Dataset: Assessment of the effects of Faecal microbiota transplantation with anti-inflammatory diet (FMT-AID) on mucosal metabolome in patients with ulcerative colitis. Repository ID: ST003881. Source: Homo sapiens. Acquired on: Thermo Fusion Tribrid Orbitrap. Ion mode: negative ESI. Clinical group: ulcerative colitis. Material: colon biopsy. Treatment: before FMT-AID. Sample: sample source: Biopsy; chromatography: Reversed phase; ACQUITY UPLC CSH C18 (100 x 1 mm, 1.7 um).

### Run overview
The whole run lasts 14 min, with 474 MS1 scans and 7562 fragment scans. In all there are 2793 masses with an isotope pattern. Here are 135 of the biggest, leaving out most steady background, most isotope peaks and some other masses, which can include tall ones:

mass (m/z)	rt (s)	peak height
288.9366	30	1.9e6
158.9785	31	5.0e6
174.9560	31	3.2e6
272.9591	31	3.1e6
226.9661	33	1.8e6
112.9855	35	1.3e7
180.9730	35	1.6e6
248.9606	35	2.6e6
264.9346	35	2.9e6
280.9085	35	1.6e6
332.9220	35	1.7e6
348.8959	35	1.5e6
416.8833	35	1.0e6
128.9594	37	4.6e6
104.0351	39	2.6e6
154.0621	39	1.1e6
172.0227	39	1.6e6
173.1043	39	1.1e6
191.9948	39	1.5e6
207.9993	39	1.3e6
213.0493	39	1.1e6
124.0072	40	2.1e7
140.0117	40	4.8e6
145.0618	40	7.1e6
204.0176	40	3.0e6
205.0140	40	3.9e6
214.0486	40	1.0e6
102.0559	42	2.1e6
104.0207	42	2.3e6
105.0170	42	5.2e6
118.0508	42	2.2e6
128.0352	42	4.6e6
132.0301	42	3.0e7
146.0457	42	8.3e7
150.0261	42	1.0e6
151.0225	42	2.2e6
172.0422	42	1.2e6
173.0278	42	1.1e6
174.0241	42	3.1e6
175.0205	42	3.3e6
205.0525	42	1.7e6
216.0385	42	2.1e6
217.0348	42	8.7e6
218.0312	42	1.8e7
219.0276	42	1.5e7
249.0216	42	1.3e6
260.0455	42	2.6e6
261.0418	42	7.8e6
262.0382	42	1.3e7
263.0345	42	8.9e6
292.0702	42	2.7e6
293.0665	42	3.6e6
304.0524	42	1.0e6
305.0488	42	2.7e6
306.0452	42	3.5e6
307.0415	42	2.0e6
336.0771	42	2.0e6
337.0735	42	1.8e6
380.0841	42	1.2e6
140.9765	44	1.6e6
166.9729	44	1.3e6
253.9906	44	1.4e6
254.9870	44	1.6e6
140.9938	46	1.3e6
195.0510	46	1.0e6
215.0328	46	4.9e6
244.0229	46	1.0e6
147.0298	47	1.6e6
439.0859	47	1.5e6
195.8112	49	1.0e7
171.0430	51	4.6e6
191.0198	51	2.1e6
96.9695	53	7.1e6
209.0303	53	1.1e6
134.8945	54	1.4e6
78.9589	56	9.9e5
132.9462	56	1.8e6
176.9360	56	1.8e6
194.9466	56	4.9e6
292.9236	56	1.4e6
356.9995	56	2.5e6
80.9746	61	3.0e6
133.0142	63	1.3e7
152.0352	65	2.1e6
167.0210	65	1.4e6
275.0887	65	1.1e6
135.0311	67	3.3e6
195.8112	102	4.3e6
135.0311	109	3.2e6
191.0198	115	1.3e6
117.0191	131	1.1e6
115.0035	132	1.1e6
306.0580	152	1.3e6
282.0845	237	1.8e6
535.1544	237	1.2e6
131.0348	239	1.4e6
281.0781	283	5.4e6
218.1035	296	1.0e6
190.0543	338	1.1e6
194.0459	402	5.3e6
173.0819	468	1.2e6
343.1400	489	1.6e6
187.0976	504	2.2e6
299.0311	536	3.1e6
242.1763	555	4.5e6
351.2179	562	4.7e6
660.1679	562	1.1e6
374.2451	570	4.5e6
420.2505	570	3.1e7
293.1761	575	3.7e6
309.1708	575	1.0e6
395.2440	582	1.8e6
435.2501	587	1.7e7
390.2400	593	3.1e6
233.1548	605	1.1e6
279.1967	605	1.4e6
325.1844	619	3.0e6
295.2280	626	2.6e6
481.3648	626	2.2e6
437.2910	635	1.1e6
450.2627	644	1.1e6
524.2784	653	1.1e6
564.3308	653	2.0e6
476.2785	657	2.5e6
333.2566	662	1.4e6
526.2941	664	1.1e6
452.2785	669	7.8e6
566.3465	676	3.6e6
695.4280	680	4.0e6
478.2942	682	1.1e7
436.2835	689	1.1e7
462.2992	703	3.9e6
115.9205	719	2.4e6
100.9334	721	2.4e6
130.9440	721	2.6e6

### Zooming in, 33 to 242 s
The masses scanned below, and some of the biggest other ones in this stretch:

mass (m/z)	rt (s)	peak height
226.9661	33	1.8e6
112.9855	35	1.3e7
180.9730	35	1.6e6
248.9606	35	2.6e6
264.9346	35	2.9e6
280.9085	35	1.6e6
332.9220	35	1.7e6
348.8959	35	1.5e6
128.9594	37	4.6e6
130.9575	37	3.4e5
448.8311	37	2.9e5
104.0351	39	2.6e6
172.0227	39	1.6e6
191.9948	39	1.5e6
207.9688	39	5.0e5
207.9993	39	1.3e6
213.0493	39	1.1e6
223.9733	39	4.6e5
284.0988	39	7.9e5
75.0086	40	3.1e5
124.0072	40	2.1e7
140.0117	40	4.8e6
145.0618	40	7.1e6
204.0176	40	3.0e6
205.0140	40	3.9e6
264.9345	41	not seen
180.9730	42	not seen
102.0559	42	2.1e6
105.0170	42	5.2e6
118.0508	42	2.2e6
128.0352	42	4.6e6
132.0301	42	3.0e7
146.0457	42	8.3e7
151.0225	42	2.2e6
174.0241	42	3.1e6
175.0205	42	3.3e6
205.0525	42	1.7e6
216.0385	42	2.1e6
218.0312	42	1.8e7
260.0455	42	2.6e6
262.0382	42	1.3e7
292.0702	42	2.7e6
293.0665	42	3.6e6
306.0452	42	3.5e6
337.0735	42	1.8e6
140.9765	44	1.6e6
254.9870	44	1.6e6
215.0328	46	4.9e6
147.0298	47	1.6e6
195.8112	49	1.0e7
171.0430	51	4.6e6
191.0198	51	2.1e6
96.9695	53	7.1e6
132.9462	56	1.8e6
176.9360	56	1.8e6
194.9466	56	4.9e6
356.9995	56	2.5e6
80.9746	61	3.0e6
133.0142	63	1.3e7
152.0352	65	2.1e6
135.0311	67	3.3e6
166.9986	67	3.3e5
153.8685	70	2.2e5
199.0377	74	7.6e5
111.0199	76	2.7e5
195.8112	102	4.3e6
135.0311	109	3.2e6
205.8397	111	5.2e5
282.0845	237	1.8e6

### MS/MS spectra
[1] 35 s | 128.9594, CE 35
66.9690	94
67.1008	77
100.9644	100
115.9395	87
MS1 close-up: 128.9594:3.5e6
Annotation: Reads as inorganic or metal-containing ion.

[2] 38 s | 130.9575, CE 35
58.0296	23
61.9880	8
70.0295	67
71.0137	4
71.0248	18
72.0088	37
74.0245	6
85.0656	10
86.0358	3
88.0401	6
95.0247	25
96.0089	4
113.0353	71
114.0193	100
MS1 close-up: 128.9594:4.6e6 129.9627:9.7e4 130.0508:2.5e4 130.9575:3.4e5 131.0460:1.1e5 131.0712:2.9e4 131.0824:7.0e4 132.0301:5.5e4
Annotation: Formula: undetermined. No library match.

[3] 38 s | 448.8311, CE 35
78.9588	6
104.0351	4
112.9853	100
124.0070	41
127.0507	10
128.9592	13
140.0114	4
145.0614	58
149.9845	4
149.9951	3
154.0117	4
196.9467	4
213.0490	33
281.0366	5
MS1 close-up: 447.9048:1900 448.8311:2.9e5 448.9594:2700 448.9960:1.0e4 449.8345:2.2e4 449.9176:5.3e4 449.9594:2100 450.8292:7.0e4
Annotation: Reads as inorganic or metal-containing ion. A better scan would help confirm this.

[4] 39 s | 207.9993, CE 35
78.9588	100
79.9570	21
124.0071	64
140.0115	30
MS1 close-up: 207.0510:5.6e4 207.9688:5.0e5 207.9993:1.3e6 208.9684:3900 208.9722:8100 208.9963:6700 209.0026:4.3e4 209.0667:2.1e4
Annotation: [M-H+HCOONa]- of C2H8NO4P, probably Ethanolamine phosphate, NCCOP(=O)(O)O. This ion alone may not settle the call.
Annotated peaks: 78.9588 = O3P- metaphosphate; 140.0115 = C2H7NO4P- phosphoethanolamine

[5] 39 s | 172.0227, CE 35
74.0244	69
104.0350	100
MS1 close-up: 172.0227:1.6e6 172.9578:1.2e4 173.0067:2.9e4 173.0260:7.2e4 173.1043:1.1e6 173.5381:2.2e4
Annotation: [M-H+HCOONa]- of C3H7NO3, probably SERINE, NC(CO)C(=O)O. Class: Carboxylic acids and derivatives. This ion alone may not settle the call.
Annotated peaks: 74.0244 = C2H4NO2- glycinate; 104.0350 = C3H6NO3- loss of CHNaO2

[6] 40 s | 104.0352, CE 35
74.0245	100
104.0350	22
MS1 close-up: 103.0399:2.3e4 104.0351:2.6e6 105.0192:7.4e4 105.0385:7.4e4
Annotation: Elutes with scan 5, and the two masses fit one molecule, C3H7NO3, as [M-H+HCOONa]- there and [M-H]- here. [M-H]- of C3H7NO3: SERINE, NC(CO)C(=O)O. Class: Carboxylic acids and derivatives.
Annotated peaks: 74.0245 = C2H4NO2- glycinate; 104.0350 = precursor
Candidates for C3H7NO3 [M-H]-, with the chance of each: SERINE, NC(CO)C(=O)O, p=91%; none of these, p=9%

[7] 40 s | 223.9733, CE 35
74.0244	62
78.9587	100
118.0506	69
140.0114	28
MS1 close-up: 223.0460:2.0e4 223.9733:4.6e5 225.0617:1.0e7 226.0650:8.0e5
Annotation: Reads as inorganic or metal-containing ion. A better scan would help confirm this.

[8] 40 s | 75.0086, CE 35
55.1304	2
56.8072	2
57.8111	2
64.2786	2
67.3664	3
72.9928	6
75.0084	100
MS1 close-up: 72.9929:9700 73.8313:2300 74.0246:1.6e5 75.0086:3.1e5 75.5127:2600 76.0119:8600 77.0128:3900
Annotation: Ion formula C2H3O3-; adduct and structure open. A better scan would help confirm this.

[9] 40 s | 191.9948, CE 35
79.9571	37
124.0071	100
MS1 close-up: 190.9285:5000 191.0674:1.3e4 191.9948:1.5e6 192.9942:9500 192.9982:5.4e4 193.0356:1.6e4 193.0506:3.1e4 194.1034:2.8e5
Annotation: [M-H+HCOONa]- of C2H7NO3S, probably Taurine, NCCS(=O)(=O)O. This ion alone may not settle the call.
Annotated peaks: 124.0071 = C2H6NO3S- taurine

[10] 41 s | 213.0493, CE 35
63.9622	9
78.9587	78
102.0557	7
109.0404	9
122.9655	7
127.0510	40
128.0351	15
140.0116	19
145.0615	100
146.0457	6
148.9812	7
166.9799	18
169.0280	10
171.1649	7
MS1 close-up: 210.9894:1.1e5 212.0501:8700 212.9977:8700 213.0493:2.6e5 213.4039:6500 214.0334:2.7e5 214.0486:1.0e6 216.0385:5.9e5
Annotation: [M-H+HCOONa]- of C5H10N2O3, probably Glutamine, NC(=O)CCC(N)C(=O)O. Class: Carboxylic acids and derivatives. This ion alone may not settle the call.
Annotated peaks: 102.0557 = C4H8NO2- from *CCC(N)C(=O)O; 109.0404 = C5H5N2O-; 127.0510 = C5H7N2O2- from *C(=O)C(N)CCC(N)=O; 128.0351 = C5H6NO3- loss of CH4NNaO2; 140.0116 = C6H4O4-•; 145.0615 = C5H9N2O3- loss of CHNaO2; 146.0457 = C5H8NO4- loss of CH2NNaO

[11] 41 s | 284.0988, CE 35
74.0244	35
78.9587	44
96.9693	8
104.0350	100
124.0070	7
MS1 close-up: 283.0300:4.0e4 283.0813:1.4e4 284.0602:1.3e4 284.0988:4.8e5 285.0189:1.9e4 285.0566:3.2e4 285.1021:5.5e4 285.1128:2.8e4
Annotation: Best ion formula, uncertain: C9H18NO9-.
Annotated peaks: 74.0244 = C2H4NO2-; 104.0350 = C3H6NO3- loss of C6H12O6
Candidates for C9H19NO9 [M-H]-, with the chance of each: NC(CO)C(=O)OC(O)C(O)C(O)C(O)C(O)CO (in silico), p=15%; none of these, p=85%

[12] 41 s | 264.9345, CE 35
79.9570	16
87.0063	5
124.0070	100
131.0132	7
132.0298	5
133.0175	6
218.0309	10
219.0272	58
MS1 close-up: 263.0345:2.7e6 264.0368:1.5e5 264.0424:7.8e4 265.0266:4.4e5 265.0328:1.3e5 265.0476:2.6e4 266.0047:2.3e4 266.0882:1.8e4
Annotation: Reads as salt cluster ion (C4H4O8Na2K-). A better scan would help confirm this.

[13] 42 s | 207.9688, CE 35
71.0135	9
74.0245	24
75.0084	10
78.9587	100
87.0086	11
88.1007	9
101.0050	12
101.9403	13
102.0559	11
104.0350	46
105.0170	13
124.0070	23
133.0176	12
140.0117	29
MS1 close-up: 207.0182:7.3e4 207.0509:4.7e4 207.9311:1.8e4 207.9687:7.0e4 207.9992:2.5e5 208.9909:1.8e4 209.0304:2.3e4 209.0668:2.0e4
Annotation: Formula: undetermined. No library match. The spectrum may be mixed.

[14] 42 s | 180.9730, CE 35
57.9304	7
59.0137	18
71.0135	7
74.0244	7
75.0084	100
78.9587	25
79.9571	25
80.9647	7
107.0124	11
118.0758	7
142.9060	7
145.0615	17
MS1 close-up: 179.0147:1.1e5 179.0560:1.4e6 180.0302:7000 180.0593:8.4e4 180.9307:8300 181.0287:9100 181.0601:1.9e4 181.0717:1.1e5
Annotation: Candidate ion formulas, none certain: C4H6O4PS- 0.66. If right, neutral C4H7O4PS, [M-H]-. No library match.

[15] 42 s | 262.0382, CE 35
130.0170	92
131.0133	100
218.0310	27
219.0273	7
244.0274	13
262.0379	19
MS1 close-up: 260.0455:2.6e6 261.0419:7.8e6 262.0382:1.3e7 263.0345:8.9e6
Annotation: Reads as metal adduct ion.

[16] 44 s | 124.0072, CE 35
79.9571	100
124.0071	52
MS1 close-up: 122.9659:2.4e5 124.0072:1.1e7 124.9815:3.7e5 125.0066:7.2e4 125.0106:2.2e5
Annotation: [M-H]- of C2H7NO3S: Taurine, NCCS(=O)(=O)O. Class: Organic sulfonic acids and derivatives.
Candidates for C2H7NO3S [M-H]-, with the chance of each: Taurine, NCCS(=O)(=O)O, p=97%; none of these, p=3%

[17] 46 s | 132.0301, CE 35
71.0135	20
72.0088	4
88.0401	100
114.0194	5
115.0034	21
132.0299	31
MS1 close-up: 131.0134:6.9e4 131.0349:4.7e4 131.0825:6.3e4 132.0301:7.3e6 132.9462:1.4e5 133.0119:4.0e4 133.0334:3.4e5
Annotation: [M-H]- of C4H7NO4: Aspartic acid, NC(CC(=O)O)C(=O)O. Class: Carboxylic acids and derivatives. A better scan would help confirm this.
Annotated peaks: 71.0135 = C3H3O2- loss of CH3NO2; 72.0088 = C2H2NO2- loss of C2H4O2; 88.0401 = C3H6NO2- loss of CO2; 114.0194 = C4H4NO3- loss of H2O; 115.0034 = C4H3O4- loss of NH3; 132.0299 = precursor
Candidates for C4H7NO4 [M-H]-, with the chance of each: Aspartic acid, NC(CC(=O)O)C(=O)O, p=90%; none of these, p=10%

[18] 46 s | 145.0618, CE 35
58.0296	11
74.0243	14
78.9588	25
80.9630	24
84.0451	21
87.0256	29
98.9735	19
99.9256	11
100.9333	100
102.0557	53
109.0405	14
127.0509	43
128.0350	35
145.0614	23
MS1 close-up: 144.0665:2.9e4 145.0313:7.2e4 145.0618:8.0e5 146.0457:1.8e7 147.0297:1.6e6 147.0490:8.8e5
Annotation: Ion formula C5H9N2O3-; adduct and structure open.

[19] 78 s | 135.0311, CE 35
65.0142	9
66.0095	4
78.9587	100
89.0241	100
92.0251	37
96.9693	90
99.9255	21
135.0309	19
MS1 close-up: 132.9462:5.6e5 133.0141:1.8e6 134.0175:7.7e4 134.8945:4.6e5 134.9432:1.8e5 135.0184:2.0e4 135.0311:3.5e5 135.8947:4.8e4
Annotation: Ion formula C5H3N4O-; adduct and structure open. A better scan would help confirm this. The spectrum may be mixed.

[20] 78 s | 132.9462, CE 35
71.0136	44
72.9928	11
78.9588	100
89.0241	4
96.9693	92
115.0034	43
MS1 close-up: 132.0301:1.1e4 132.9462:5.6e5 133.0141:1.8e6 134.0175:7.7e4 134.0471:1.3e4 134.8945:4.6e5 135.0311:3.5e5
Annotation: Reads as inorganic or metal-containing ion. The spectrum may be mixed.

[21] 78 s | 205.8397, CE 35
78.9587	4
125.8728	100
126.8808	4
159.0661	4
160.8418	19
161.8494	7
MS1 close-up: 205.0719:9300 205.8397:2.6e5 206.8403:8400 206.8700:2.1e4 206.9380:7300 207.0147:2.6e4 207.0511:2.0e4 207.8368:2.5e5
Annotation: Reads as inorganic or metal-containing ion.

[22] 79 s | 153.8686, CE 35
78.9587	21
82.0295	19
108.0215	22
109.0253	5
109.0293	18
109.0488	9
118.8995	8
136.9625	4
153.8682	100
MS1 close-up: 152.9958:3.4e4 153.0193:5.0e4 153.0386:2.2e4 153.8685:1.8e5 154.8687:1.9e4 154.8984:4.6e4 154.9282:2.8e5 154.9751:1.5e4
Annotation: Reads as inorganic or metal-containing ion. A better scan would help confirm this.

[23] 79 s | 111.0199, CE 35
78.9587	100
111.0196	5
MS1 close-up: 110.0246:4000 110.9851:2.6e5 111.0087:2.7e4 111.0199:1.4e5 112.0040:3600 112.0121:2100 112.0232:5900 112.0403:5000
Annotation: Reads as inorganic or metal-containing ion. The spectrum may be mixed.

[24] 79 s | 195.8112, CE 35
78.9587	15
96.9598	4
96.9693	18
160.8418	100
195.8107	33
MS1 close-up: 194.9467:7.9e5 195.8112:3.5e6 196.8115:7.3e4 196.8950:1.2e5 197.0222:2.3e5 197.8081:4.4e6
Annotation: Reads as inorganic or metal-containing ion.

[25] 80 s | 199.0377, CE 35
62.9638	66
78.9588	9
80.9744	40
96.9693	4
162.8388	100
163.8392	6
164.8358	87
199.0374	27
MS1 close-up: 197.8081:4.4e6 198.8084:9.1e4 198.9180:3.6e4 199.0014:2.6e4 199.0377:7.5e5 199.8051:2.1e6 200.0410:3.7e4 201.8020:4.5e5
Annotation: C5H12O6P-; most likely C5H13O6P as [M-H]-. No structure assigned. Much of the strong signal is not assigned to this ion.

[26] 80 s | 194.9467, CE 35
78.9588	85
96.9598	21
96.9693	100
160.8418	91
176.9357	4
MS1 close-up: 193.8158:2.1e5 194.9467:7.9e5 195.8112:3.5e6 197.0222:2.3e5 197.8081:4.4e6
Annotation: Reads as inorganic or metal-containing ion.

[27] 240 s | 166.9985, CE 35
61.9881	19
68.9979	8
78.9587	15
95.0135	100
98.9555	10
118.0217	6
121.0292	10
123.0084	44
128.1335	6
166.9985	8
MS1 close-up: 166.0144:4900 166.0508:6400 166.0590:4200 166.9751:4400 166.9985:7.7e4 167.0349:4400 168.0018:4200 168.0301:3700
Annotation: Ion formula C7H3O5-; adduct and structure open.
Annotated peaks: 68.9979 = C3HO2- loss of C4H2O3; 95.0135 = C5H3O2- loss of C2O3; 166.9985 = precursor

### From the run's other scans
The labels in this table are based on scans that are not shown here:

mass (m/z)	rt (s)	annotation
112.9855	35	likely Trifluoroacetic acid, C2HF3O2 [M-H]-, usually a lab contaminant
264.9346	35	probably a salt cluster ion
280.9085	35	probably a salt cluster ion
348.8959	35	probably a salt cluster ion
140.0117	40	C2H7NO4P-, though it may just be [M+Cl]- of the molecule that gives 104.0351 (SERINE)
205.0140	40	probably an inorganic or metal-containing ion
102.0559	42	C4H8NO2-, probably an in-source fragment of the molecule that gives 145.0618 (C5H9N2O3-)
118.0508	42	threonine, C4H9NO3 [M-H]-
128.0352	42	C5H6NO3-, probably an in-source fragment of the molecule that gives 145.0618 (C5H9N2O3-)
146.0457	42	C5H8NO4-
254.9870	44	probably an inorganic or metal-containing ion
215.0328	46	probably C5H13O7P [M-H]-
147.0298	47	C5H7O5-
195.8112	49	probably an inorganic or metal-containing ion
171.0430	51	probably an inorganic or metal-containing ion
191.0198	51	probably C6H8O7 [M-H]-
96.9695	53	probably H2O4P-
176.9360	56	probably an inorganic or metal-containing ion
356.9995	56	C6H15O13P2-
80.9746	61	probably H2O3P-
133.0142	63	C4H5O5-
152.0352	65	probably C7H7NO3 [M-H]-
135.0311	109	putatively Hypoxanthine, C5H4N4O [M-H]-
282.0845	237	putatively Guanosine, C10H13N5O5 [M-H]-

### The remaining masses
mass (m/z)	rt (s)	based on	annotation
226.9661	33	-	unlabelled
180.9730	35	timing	probably [M-H+HCOONa]- of the molecule that gives 112.9855 (likely Trifluoroacetic acid), usually a lab contaminant
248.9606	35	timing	probably [2M+Na-2H]- of the molecule that gives 112.9855 (likely Trifluoroacetic acid), usually a lab contaminant
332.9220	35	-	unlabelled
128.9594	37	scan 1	probably an inorganic or metal-containing ion
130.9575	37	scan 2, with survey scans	probably an isotope peak of 128.9594
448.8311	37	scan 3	probably an inorganic or metal-containing ion
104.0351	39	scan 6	SERINE, C3H7NO3 [M-H]-
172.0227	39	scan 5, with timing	probably [M-H+HCOONa]- of the molecule that gives 104.0351 (SERINE)
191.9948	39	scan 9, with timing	probably [M-H+HCOONa]- of the molecule that gives 124.0072 (Taurine)
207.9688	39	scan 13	unlabelled
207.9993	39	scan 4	likely Ethanolamine phosphate, C2H8NO4P [M-H+HCOONa]-
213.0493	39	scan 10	likely Glutamine, C5H10N2O3 [M-H+HCOONa]-
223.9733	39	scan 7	probably an inorganic or metal-containing ion
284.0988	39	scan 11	tentatively C9H18NO9-
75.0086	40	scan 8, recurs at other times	probably C2H3O3- (perhaps background, or a peak's tail)
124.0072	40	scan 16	Taurine, C2H7NO3S [M-H]-
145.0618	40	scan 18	probably C5H9N2O3-
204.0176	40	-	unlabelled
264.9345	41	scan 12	probably a salt cluster ion (not in the survey scan, so doubtful)
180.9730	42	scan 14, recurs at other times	unlabelled (perhaps background, or a peak's tail)
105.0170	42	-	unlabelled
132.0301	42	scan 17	likely Aspartic acid, C4H7NO4 [M-H]-
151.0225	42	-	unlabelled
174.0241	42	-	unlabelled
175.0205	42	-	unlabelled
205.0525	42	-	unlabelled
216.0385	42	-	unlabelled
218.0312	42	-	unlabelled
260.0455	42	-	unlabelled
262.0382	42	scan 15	probably a metal adduct ion
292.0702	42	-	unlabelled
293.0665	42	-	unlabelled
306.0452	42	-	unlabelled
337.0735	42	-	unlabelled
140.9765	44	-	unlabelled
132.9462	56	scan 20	probably an inorganic or metal-containing ion
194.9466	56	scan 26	probably an inorganic or metal-containing ion
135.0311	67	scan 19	probably C5H3N4O- (the spectrum may be mixed)
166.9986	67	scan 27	C7H3O5-
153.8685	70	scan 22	probably an inorganic or metal-containing ion
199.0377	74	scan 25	probably C5H13O6P [M-H]- (the spectrum may be mixed)
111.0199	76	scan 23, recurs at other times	probably an inorganic or metal-containing ion (perhaps background, or a peak's tail)
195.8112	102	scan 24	probably an inorganic or metal-containing ion
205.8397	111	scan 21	probably an inorganic or metal-containing ion

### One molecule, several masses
- At 35 s, 3 masses probably come from one molecule, likely Trifluoroacetic acid (C2HF3O2), usually a lab contaminant: 112.9855 [M-H]-, 180.9730 [M-H+HCOONa]- and 248.9606 [2M+Na-2H]-.
- At 39 s, 2 masses probably come from one molecule, SERINE (C3H7NO3): 104.0351 [M-H]- and 172.0227 [M-H+HCOONa]-.
- At 40 s, 2 masses probably come from one molecule, Taurine (C2H7NO3S): 124.0072 [M-H]- and 191.9948 [M-H+HCOONa]-.